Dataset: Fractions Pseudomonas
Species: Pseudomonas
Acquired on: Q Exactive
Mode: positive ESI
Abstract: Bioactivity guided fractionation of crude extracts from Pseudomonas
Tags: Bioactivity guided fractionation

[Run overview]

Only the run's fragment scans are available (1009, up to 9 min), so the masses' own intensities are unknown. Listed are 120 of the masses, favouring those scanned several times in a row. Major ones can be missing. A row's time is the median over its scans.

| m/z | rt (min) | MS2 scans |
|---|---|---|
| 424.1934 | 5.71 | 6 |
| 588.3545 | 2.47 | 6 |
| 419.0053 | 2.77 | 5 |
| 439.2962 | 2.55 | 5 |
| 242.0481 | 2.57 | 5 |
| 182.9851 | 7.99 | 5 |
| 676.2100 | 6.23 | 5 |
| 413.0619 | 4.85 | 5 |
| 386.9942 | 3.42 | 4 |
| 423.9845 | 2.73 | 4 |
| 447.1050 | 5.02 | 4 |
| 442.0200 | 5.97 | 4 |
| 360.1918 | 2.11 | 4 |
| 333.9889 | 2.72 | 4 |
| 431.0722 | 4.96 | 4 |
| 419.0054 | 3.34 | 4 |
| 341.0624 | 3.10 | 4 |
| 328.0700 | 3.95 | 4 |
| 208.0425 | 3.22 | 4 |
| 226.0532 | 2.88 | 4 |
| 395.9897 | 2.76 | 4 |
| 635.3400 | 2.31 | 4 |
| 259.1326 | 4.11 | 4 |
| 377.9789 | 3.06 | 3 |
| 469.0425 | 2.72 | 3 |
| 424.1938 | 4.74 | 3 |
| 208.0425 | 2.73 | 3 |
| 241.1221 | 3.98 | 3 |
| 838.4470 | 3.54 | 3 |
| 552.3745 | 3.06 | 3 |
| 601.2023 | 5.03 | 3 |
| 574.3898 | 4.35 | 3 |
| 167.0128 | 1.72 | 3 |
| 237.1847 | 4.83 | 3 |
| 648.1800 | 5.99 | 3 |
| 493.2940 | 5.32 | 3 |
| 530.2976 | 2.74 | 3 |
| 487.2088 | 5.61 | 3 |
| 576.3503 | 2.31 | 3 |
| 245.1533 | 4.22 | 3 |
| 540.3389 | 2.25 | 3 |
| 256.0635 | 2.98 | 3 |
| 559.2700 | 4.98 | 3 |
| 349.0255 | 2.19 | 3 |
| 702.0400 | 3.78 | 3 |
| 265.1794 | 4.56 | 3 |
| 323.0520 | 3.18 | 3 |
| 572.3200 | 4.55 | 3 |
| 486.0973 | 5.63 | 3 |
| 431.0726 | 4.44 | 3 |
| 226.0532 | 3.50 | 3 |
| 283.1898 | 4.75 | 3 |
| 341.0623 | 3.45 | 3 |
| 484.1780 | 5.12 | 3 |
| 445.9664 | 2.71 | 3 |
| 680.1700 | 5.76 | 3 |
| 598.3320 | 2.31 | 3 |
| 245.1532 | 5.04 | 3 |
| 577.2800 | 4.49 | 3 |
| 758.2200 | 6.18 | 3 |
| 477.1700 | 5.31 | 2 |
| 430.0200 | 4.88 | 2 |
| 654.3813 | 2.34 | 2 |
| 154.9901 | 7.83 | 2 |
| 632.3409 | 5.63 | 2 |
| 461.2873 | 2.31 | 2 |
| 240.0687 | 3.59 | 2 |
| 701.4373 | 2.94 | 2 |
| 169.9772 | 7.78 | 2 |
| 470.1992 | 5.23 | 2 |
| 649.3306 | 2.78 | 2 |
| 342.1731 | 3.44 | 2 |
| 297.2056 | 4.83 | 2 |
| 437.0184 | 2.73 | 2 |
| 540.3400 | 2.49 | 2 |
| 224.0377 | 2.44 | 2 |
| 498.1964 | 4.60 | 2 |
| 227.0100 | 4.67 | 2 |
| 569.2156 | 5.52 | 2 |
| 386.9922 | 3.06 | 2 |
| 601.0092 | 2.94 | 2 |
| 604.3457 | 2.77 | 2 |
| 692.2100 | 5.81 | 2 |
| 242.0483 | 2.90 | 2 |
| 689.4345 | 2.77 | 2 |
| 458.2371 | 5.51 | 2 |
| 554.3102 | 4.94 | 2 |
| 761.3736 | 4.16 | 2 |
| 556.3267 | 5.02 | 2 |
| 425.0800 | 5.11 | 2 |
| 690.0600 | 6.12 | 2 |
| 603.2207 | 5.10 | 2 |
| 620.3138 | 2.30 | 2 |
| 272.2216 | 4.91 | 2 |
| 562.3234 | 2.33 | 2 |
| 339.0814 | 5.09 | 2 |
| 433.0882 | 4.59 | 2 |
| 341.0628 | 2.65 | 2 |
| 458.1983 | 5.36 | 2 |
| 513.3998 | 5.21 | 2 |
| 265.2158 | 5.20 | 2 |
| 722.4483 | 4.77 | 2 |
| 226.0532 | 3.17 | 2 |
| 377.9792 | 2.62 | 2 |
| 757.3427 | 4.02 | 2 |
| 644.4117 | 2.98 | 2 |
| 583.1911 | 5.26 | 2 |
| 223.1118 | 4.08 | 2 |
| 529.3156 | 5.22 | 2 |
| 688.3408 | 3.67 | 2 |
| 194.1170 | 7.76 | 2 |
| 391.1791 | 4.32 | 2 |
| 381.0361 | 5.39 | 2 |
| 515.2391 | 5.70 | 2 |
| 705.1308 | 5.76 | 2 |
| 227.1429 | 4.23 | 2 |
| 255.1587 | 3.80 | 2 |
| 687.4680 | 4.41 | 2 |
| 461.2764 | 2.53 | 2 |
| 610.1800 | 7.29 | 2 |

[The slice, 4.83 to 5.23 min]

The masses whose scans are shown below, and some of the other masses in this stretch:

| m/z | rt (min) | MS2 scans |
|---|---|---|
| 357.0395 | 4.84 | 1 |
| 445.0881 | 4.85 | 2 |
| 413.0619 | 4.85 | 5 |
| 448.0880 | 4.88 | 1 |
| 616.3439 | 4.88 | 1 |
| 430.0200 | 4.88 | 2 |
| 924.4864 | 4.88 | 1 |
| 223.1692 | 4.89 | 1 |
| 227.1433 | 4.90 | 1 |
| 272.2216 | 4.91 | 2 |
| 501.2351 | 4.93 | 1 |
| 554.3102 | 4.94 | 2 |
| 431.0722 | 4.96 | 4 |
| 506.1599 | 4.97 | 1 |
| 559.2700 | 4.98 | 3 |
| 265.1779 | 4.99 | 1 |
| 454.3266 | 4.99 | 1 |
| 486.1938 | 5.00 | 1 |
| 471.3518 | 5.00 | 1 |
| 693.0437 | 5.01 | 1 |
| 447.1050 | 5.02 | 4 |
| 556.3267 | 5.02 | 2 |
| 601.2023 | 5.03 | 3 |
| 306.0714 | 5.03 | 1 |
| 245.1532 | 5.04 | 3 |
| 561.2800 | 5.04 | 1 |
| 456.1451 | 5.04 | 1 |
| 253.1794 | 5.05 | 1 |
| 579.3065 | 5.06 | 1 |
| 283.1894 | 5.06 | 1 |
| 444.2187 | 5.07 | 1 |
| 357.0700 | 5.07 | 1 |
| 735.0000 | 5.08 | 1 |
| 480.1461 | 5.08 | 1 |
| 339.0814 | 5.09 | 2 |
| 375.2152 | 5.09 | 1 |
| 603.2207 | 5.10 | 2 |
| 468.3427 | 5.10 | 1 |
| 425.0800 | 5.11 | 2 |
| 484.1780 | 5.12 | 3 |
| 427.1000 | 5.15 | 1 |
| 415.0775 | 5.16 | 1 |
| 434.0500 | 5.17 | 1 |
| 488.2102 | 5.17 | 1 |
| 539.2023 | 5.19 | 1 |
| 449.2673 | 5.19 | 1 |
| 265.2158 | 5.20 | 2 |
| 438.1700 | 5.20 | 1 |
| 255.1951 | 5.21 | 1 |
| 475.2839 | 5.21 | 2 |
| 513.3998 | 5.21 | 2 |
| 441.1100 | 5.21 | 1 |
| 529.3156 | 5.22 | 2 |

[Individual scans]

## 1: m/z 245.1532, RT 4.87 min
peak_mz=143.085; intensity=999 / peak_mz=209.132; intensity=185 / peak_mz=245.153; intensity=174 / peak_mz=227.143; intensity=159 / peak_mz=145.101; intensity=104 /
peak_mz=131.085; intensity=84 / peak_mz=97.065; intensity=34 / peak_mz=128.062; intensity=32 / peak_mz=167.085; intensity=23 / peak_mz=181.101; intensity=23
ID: Composition C16H21O2+; not identified further. (p = 1.00).
Peaks: 131.085: C10H11+; 143.085: C11H11+; 145.101: C11H13+; 209.132: C16H17+; 227.143: C16H19O+; 245.153: C16H21O2+ precursor

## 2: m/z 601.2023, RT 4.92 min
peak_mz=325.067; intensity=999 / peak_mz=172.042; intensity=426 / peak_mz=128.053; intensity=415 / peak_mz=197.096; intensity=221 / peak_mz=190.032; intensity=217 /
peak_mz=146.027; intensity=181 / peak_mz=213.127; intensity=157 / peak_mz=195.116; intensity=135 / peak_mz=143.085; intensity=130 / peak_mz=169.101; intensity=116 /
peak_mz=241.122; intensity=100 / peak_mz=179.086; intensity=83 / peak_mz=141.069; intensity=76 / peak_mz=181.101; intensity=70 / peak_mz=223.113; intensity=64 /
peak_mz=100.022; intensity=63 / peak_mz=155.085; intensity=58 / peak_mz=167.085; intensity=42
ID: Tentative composition C30H37N2O7S2+. (p = 0.66).
Peaks: 100.022: C4H6NS+; 128.053: C6H10NS+; 141.069: C11H9+; 143.085: C11H11+; 146.027: C5H8NO2S+; 155.085: C12H11+; 169.101: C13H13+; 172.042: C7H10NO2S+; 181.101: C14H13+; 190.032: C10H8NOS+; 213.127: C15H17O+; 223.113: C16H15O+

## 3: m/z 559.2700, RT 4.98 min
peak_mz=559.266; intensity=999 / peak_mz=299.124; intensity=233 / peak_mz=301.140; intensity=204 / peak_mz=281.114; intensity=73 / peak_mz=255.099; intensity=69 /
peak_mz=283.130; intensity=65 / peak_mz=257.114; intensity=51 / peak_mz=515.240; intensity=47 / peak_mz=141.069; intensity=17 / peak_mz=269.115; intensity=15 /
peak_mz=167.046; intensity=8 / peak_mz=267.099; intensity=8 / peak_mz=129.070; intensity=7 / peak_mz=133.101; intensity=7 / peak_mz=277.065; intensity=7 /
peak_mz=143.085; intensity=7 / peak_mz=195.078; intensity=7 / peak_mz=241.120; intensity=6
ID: Likely formula C32H40O7 ([M+Na]+, ion C32H40NaO7+). (p = 0.86).
Peaks: 141.069: C11H9+; 255.099: C14H16NaO3+; 257.114: C14H18NaO3+; 269.115: C15H18NaO3+; 281.114: C16H18NaO3+; 283.130: C16H20NaO3+; 299.124: C16H20NaO4+; 301.140: C16H22NaO4+; 515.240: C30H36NaO6+; 559.266: C32H40NaO7+ precursor

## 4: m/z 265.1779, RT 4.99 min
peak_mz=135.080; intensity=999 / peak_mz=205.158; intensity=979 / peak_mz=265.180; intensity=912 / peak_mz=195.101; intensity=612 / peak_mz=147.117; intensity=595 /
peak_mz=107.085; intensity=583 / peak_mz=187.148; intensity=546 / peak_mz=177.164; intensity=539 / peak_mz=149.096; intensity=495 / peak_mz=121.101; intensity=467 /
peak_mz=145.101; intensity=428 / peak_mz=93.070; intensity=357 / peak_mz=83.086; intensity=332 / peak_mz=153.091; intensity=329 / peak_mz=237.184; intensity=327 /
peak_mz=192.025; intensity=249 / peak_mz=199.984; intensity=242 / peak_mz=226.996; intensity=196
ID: Tentative composition C16H25O3+. (p = 0.80).
Peaks: 83.086: C6H11+; 93.070: C7H9+; 107.085: C8H11+; 121.101: C9H13+; 135.080: C9H11O+; 145.101: C11H13+; 147.117: C11H15+; 149.096: C10H13O+; 153.091: C9H13O2+; 177.164: C13H21+; 187.148: C14H19+; 195.101: C11H15O3+; 205.158: C14H21O+; 237.184: C15H25O2+; 265.180: C16H25O3+ precursor

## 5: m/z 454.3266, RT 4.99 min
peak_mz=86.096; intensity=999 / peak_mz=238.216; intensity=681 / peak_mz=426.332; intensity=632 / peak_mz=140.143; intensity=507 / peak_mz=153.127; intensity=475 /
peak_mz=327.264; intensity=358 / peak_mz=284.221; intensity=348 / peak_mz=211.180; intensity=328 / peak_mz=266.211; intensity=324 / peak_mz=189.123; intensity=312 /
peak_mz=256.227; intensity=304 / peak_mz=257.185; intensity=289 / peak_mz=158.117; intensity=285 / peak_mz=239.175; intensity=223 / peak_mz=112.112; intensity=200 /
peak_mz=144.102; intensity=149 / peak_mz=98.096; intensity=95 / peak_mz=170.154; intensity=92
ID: Composition C24H44N3O5+; not identified further. (p = 0.99). Likely class: Peptidomimetics.
Peaks: 86.096: C5H12N+; 98.096: C6H12N+; 112.112: C7H14N+; 140.143: C9H18N+; 144.102: C7H14NO2+; 153.127: C10H17O+; 158.117: C8H16NO2+; 170.154: C10H20NO+; 189.123: C8H17N2O3+; 211.180: C12H23N2O+; 238.216: C15H28NO+; 239.175: C13H23N2O2+; 256.227: C15H30NO2+; 257.185: C13H25N2O3+; 266.211: C16H28NO2+; 284.221: C16H30NO3+; 327.264: C18H35N2O3+; 426.332: C23H44N3O4+

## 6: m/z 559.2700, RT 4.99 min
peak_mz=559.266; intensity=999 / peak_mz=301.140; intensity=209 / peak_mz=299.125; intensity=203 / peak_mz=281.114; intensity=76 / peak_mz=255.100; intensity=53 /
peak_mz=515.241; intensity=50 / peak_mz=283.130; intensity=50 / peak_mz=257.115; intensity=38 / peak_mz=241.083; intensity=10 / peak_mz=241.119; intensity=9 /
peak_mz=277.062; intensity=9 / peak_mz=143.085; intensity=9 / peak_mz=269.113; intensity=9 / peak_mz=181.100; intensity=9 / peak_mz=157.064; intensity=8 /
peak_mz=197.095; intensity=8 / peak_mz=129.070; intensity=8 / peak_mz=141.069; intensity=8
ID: Likely formula C32H40O7 ([M+Na]+, ion C32H40NaO7+). (p = 0.86).
Peaks: 143.085: C11H11+; 241.083: C13H14NaO3+; 241.119: C14H18NaO2+; 255.100: C14H16NaO3+; 257.115: C14H18NaO3+; 281.114: C16H18NaO3+; 283.130: C16H20NaO3+; 299.125: C16H20NaO4+; 301.140: C16H22NaO4+; 559.266: C32H40NaO7+ precursor

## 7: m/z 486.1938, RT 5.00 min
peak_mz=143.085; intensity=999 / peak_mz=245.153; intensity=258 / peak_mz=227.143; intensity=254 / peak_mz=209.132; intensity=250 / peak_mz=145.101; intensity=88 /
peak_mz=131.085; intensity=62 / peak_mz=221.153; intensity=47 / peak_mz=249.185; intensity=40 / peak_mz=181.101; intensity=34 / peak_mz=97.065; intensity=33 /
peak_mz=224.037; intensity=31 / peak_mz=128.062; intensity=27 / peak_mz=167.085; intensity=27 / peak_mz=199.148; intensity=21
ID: Tentative composition C26H32NO6S+. Another ion of the same compound would help confirm this. (p = 0.75).
Peaks: 131.085: C10H11+; 143.085: C11H11+; 145.101: C11H13+; 209.132: C16H17+; 221.153: C14H21O2+; 227.143: C16H19O+; 245.153: C16H21O2+

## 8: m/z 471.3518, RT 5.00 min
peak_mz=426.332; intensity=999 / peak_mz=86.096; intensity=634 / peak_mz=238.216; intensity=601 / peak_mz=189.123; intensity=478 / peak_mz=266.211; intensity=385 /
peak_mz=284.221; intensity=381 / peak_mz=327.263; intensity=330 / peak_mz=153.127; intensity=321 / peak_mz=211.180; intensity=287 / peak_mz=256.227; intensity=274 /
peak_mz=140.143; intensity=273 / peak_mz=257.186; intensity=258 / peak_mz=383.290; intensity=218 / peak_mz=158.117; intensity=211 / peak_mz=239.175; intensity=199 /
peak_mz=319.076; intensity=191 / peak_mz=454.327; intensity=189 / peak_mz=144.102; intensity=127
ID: Likely formula C24H43N3O5 ([M+NH4]+, ion C24H47N4O5+). (p = 0.98). Likely class: Peptidomimetics.
Peaks: 86.096: C5H12N+; 140.143: C9H18N+; 144.102: C7H14NO2+; 153.127: C10H17O+; 158.117: C8H16NO2+; 189.123: C8H17N2O3+; 211.180: C12H23N2O+; 238.216: C15H28NO+; 239.175: C13H23N2O2+; 256.227: C15H30NO2+; 257.186: C13H25N2O3+; 266.211: C16H28NO2+; 284.221: C16H30NO3+; 327.263: C18H35N2O3+; 383.290: C21H39N2O4+; 426.332: C23H44N3O4+; 454.327: C24H44N3O5+

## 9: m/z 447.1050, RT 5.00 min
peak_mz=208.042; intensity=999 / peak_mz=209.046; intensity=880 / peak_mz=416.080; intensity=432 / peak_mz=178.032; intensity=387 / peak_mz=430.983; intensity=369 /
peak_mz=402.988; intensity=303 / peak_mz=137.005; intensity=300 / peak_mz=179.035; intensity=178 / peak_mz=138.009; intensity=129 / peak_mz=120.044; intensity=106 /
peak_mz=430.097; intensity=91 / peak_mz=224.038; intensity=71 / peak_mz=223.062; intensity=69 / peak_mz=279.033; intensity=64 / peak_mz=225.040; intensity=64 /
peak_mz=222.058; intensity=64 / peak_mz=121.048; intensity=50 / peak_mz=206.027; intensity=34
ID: Likely formula C21H22N2O5S2 ([M+H]+, ion C21H23N2O5S2+). This scan alone may not settle the call. (p = 0.92).
Peaks: 120.044: C7H6NO+; 137.005: C7H5OS+; 178.032: C9H8NOS+; 208.042: C10H10NO2S+; 209.046: C11H13S2+; 222.058: C11H12NO2S+; 223.062: C12H15S2+; 224.038: C10H10NO3S+; 225.040: C11H13OS2+; 279.033: C13H11O5S+

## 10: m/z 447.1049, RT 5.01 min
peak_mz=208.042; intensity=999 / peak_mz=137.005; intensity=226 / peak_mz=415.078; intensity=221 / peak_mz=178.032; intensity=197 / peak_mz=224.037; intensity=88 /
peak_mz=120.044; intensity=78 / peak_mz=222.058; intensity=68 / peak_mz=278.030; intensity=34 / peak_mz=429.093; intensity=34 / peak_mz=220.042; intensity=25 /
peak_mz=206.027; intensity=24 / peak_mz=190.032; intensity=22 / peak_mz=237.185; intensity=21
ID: Likely formula C21H22N2O5S2 ([M+H]+, ion C21H23N2O5S2+). (p = 0.99).
Peaks: 120.044: C7H6NO+; 137.005: C7H5OS+; 178.032: C9H8NOS+; 208.042: C10H10NO2S+; 222.058: C11H12NO2S+; 224.037: C10H10NO3S+; 415.078: C20H19N2O4S2+

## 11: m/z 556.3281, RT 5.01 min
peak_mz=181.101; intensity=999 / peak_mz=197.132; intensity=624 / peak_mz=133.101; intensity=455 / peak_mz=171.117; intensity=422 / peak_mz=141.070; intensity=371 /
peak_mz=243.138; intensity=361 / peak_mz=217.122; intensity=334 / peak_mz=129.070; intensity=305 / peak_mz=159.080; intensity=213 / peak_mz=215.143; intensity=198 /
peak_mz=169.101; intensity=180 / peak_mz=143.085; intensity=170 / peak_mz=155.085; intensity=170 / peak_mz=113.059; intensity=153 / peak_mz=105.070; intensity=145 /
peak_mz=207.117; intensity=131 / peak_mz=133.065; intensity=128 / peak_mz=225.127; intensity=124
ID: Likely formula C32H42O7 ([M+NH4]+, ion C32H46NO7+). (p = 0.79).
Peaks: 105.070: C8H9+; 113.059: C6H9O2+; 129.070: C10H9+; 133.065: C9H9O+; 133.101: C10H13+; 141.070: C11H9+; 143.085: C11H11+; 155.085: C12H11+; 159.080: C11H11O+; 169.101: C13H13+; 171.117: C13H15+; 181.101: C14H13+; 197.132: C15H17+; 207.117: C16H15+; 215.143: C15H19O+; 217.122: C14H17O2+; 225.127: C16H17O+; 243.138: C16H19O2+

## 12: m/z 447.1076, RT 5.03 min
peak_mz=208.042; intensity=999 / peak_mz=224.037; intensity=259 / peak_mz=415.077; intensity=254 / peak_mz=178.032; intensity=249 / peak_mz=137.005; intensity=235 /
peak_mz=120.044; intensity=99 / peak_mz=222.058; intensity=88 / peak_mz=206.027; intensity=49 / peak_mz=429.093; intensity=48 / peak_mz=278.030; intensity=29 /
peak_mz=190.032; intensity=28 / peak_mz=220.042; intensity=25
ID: Likely formula C21H22N2O5S2 ([M+H]+, ion C21H23N2O5S2+). (p = 0.98).
Peaks: 120.044: C7H6NO+; 137.005: C7H5OS+; 178.032: C9H8NOS+; 206.027: C10H8NO2S+; 208.042: C10H10NO2S+; 222.058: C11H12NO2S+; 224.037: C10H10NO3S+; 415.077: C20H19N2O4S2+; 429.093: C21H21N2O4S2+

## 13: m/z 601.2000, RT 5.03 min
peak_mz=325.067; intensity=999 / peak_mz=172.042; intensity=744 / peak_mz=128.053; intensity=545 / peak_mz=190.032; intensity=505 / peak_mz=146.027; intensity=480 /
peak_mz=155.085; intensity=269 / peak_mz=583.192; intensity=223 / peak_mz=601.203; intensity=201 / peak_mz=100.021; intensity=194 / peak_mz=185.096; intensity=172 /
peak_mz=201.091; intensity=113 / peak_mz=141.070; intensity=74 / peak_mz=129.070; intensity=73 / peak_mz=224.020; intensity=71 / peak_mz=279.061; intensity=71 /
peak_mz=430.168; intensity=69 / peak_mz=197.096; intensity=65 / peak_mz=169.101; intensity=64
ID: Tentative composition C30H37N2O7S2+. (p = 0.66).
Peaks: 100.021: C4H6NS+; 128.053: C6H10NS+; 129.070: C10H9+; 141.070: C11H9+; 146.027: C5H8NO2S+; 155.085: C12H11+; 169.101: C13H13+; 172.042: C7H10NO2S+; 185.096: C13H13O+; 190.032: C10H8NOS+; 201.091: C13H13O2+; 430.168: C23H28NO5S+; 583.192: C30H35N2O6S2+; 601.203: C30H37N2O7S2+ precursor

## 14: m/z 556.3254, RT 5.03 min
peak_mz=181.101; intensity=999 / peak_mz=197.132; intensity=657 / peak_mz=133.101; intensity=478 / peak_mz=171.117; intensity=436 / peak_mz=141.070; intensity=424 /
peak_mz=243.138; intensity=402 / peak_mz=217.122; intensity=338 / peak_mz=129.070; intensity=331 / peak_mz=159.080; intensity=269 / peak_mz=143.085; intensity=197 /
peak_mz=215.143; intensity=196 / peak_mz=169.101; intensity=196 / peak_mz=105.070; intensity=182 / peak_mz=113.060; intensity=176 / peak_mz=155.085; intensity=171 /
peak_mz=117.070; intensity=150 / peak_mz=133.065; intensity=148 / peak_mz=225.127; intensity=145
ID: Likely formula C32H42O7 ([M+NH4]+, ion C32H46NO7+). (p = 0.79).
Peaks: 105.070: C8H9+; 113.060: C6H9O2+; 117.070: C9H9+; 129.070: C10H9+; 133.065: C9H9O+; 133.101: C10H13+; 141.070: C11H9+; 143.085: C11H11+; 155.085: C12H11+; 159.080: C11H11O+; 169.101: C13H13+; 171.117: C13H15+; 181.101: C14H13+; 197.132: C15H17+; 215.143: C15H19O+; 217.122: C14H17O2+; 225.127: C16H17O+; 243.138: C16H19O2+

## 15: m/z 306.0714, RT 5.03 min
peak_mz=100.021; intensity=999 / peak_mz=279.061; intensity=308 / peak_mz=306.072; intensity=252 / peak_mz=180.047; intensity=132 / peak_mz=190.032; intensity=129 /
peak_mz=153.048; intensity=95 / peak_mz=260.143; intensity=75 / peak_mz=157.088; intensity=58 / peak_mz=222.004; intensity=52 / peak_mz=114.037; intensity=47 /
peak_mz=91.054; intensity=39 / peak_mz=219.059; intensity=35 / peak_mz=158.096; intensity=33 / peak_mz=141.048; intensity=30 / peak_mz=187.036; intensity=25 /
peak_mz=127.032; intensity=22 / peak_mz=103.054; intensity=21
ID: Likely formula C14H15N3OS2 ([M+H]+, ion C14H16N3OS2+). (p = 0.73).
Peaks: 100.021: C4H6NS+; 114.037: C5H8NS+; 153.048: C7H9N2S+; 180.047: C9H10NOS+; 190.032: C10H8NOS+; 222.004: C10H8NOS2+; 279.061: C13H15N2OS2+; 306.072: C14H16N3OS2+ precursor
Chance of each structure for C14H15N3OS2 [M+H]+: CN1C(C#N)CSC1C1CSC(c2ccccc2O)=N1 (in silico) 0.16; not listed 0.84

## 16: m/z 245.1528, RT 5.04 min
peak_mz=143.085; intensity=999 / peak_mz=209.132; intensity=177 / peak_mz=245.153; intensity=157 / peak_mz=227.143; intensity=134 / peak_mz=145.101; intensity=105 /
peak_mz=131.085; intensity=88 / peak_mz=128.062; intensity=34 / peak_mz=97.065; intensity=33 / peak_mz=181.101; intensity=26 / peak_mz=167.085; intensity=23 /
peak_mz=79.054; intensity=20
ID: Composition C16H21O2+; not identified further. (p = 1.00).
Peaks: 131.085: C10H11+; 143.085: C11H11+; 145.101: C11H13+; 209.132: C16H17+; 227.143: C16H19O+; 245.153: C16H21O2+ precursor

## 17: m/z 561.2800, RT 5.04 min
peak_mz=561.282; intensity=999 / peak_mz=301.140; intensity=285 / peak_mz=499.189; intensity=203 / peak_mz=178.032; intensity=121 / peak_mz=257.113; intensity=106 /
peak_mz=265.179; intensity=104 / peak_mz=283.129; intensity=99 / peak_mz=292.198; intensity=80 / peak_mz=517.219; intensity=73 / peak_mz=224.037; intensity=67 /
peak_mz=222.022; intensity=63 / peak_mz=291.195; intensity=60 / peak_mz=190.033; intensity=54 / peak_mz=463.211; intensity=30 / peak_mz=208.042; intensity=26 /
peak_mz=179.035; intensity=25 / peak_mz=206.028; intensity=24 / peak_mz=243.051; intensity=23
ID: Comes out with scan 11, and the two masses fit one molecule, C32H42O7, as [M+NH4]+ there and [M+Na]+ here. That would make the ion C32H42NaO7+.
Peaks: 243.051: C10H11O7+; 257.113: C14H18NaO3+; 265.179: C16H25O3+; 283.129: C16H20NaO3+; 291.195: C18H27O3+; 301.140: C16H22NaO4+; 463.211: C28H31O6+; 517.219: C29H34NaO7+; 561.282: C32H42NaO7+ precursor

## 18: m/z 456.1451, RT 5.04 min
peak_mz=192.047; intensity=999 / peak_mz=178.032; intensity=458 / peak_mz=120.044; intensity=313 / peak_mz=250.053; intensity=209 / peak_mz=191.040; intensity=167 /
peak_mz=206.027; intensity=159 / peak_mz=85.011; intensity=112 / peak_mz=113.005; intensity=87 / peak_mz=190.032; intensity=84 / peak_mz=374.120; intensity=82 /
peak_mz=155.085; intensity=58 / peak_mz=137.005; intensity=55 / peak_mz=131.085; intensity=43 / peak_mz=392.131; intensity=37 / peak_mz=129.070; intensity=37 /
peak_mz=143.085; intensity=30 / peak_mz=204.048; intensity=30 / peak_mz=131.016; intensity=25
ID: Fragments with one fitting formula: 155.085 C12H11+. Candidate ion formulas, none certain: C24H26NO6S+, score 0.13; C22H27NNaO6S+, score 0.10.

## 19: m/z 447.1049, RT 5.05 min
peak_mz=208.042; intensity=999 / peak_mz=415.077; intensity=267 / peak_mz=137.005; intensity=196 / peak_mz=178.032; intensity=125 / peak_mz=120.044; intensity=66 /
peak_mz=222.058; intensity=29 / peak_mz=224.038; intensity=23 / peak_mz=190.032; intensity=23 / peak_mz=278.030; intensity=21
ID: Likely formula C21H22N2O5S2 ([M+H]+, ion C21H23N2O5S2+). (p = 0.99).
Peaks: 120.044: C7H6NO+; 137.005: C7H5OS+; 178.032: C9H8NOS+; 208.042: C10H10NO2S+; 415.077: C20H19N2O4S2+

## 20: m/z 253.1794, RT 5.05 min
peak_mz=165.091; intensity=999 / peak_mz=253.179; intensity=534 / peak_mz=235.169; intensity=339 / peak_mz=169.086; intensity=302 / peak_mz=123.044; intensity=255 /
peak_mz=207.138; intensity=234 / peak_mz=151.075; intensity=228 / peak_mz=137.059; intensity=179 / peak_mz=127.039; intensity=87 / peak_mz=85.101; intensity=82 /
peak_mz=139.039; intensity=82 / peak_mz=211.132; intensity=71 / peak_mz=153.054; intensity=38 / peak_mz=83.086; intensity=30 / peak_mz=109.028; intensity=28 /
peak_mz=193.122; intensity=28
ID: Likely formula C15H24O3 ([M+H]+, ion C15H25O3+). (p = 0.98).
Peaks: 85.101: C6H13+; 123.044: C7H7O2+; 127.039: C6H7O3+; 137.059: C8H9O2+; 139.039: C7H7O3+; 151.075: C9H11O2+; 165.091: C10H13O2+; 169.086: C9H13O3+; 207.138: C13H19O2+; 211.132: C12H19O3+; 235.169: C15H23O2+; 253.179: C15H25O3+ precursor

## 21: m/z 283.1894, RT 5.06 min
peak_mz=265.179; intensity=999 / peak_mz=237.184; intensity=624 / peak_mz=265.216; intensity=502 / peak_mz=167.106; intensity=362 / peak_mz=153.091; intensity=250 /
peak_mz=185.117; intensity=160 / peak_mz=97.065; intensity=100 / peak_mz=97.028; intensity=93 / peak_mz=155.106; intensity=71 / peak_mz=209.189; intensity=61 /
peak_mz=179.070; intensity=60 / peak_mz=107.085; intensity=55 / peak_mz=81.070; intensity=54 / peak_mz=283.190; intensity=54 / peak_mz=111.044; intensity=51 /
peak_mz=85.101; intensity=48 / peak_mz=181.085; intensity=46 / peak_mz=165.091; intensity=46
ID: Likely formula C16H26O4 ([M+H]+, ion C16H27O4+). (p = 0.95).
Peaks: 81.070: C6H9+; 85.101: C6H13+; 97.028: C5H5O2+; 97.065: C6H9O+; 107.085: C8H11+; 111.044: C6H7O2+; 153.091: C9H13O2+; 155.106: C9H15O2+; 165.091: C10H13O2+; 167.106: C10H15O2+; 181.085: C10H13O3+; 185.117: C10H17O3+; 209.189: C14H25O+; 237.184: C15H25O2+; 265.179: C16H25O3+; 283.190: C16H27O4+ precursor

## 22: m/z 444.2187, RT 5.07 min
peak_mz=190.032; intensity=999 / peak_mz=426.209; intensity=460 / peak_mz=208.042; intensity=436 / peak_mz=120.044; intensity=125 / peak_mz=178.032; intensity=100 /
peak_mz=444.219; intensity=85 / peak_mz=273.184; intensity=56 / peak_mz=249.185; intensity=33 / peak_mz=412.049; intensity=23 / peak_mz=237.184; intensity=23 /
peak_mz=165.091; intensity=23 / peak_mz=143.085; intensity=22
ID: Likely formula C25H33NO4S ([M+H]+, ion C25H34NO4S+). (p = 0.97).
Peaks: 120.044: C7H6NO+; 178.032: C9H8NOS+; 190.032: C10H8NOS+; 208.042: C10H10NO2S+; 273.184: C18H25O2+; 426.209: C25H32NO3S+; 444.219: C25H34NO4S+ precursor

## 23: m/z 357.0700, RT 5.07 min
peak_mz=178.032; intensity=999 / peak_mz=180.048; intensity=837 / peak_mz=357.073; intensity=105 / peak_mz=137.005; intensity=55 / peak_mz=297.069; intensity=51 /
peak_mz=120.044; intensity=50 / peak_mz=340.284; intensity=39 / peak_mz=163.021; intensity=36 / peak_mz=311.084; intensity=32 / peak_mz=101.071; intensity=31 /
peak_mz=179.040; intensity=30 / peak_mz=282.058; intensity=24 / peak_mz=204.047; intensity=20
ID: Candidate ion formulas, none certain: C18H14FN2O3S+, score 0.65. If right, neutral C18H13FN2O3S, [M+H]+. If C18H14FN2O3S+: peaks explained: 180.048 C9H10NOS+, 178.032 C9H8NOS+, 137.005 C7H5OS+, 120.044 C7H6NO+.

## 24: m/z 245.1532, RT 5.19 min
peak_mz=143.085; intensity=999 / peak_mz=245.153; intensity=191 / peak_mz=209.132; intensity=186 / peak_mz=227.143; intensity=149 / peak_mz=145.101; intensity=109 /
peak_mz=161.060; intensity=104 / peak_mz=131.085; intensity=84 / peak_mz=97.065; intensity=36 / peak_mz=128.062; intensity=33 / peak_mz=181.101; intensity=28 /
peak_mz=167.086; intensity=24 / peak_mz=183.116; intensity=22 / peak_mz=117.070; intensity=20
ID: Composition C16H21O2+; not identified further. (p = 1.00).
Peaks: 131.085: C10H11+; 143.085: C11H11+; 145.101: C11H13+; 161.060: C10H9O2+; 209.132: C16H17+; 227.143: C16H19O+; 245.153: C16H21O2+ precursor

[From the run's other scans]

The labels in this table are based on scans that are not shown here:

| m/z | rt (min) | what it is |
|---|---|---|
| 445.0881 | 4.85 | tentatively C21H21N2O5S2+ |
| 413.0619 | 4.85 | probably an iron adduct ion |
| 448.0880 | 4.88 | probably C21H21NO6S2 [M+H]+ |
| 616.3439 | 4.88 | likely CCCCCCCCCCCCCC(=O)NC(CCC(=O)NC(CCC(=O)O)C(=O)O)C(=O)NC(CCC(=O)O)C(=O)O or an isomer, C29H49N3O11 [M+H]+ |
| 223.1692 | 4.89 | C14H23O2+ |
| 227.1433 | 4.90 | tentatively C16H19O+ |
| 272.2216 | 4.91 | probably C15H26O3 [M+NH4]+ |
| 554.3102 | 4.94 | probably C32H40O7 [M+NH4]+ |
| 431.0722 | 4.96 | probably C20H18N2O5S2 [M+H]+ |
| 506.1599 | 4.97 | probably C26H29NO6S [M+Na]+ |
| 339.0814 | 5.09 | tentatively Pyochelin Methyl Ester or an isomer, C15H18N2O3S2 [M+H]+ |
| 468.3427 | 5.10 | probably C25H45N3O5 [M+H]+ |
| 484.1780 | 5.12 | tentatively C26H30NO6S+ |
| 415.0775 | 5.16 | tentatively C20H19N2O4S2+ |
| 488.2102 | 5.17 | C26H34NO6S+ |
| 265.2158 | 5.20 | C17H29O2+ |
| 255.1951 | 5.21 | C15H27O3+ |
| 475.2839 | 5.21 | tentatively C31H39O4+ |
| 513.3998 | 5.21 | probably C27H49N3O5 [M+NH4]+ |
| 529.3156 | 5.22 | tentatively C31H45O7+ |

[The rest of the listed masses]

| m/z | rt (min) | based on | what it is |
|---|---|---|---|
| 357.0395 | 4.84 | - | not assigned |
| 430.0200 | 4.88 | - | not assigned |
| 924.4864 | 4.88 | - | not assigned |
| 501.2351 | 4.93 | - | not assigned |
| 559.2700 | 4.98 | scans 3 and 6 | probably C32H40O7 [M+Na]+ |
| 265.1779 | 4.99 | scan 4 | tentatively C16H25O3+ |
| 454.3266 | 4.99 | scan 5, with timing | probably [M+H]+ of the molecule that gives 471.3518 (C24H43N3O5) |
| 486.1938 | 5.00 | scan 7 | tentatively C26H32NO6S+ |
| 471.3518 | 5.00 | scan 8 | probably C24H43N3O5 [M+NH4]+ |
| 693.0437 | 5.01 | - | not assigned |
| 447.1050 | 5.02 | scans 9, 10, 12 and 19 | probably C21H22N2O5S2 [M+H]+ |
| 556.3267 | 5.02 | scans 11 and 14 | probably C32H42O7 [M+NH4]+ |
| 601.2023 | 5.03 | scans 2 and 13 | tentatively C30H37N2O7S2+ |
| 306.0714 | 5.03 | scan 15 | probably C14H15N3OS2 [M+H]+ |
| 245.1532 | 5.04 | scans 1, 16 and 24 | C16H21O2+ |
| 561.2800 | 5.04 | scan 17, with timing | probably [M+Na]+ of the molecule that gives 556.3267 (C32H42O7) |
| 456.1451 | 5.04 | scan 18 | not assigned |
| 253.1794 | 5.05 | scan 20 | probably C15H24O3 [M+H]+ |
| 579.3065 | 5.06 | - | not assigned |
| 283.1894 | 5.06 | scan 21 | probably C16H26O4 [M+H]+ |
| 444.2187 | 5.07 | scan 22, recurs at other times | probably C25H33NO4S [M+H]+ (perhaps background, or a peak's tail) |
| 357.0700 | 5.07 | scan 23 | not assigned |
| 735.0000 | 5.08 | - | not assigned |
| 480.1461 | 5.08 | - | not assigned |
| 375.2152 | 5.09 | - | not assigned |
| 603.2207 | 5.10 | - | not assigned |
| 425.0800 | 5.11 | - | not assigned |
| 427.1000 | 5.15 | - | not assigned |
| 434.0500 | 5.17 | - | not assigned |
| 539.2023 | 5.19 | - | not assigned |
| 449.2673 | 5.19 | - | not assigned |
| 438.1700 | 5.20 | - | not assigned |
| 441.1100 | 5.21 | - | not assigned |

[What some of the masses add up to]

- At 5.00 min, 2 masses probably come from one molecule, C24H43N3O5: 471.3518 [M+NH4]+ and 454.3266 [M+H]+.
- At 5.02 min, 2 masses probably come from one molecule, C32H42O7: 556.3267 [M+NH4]+ and 561.2800 [M+Na]+.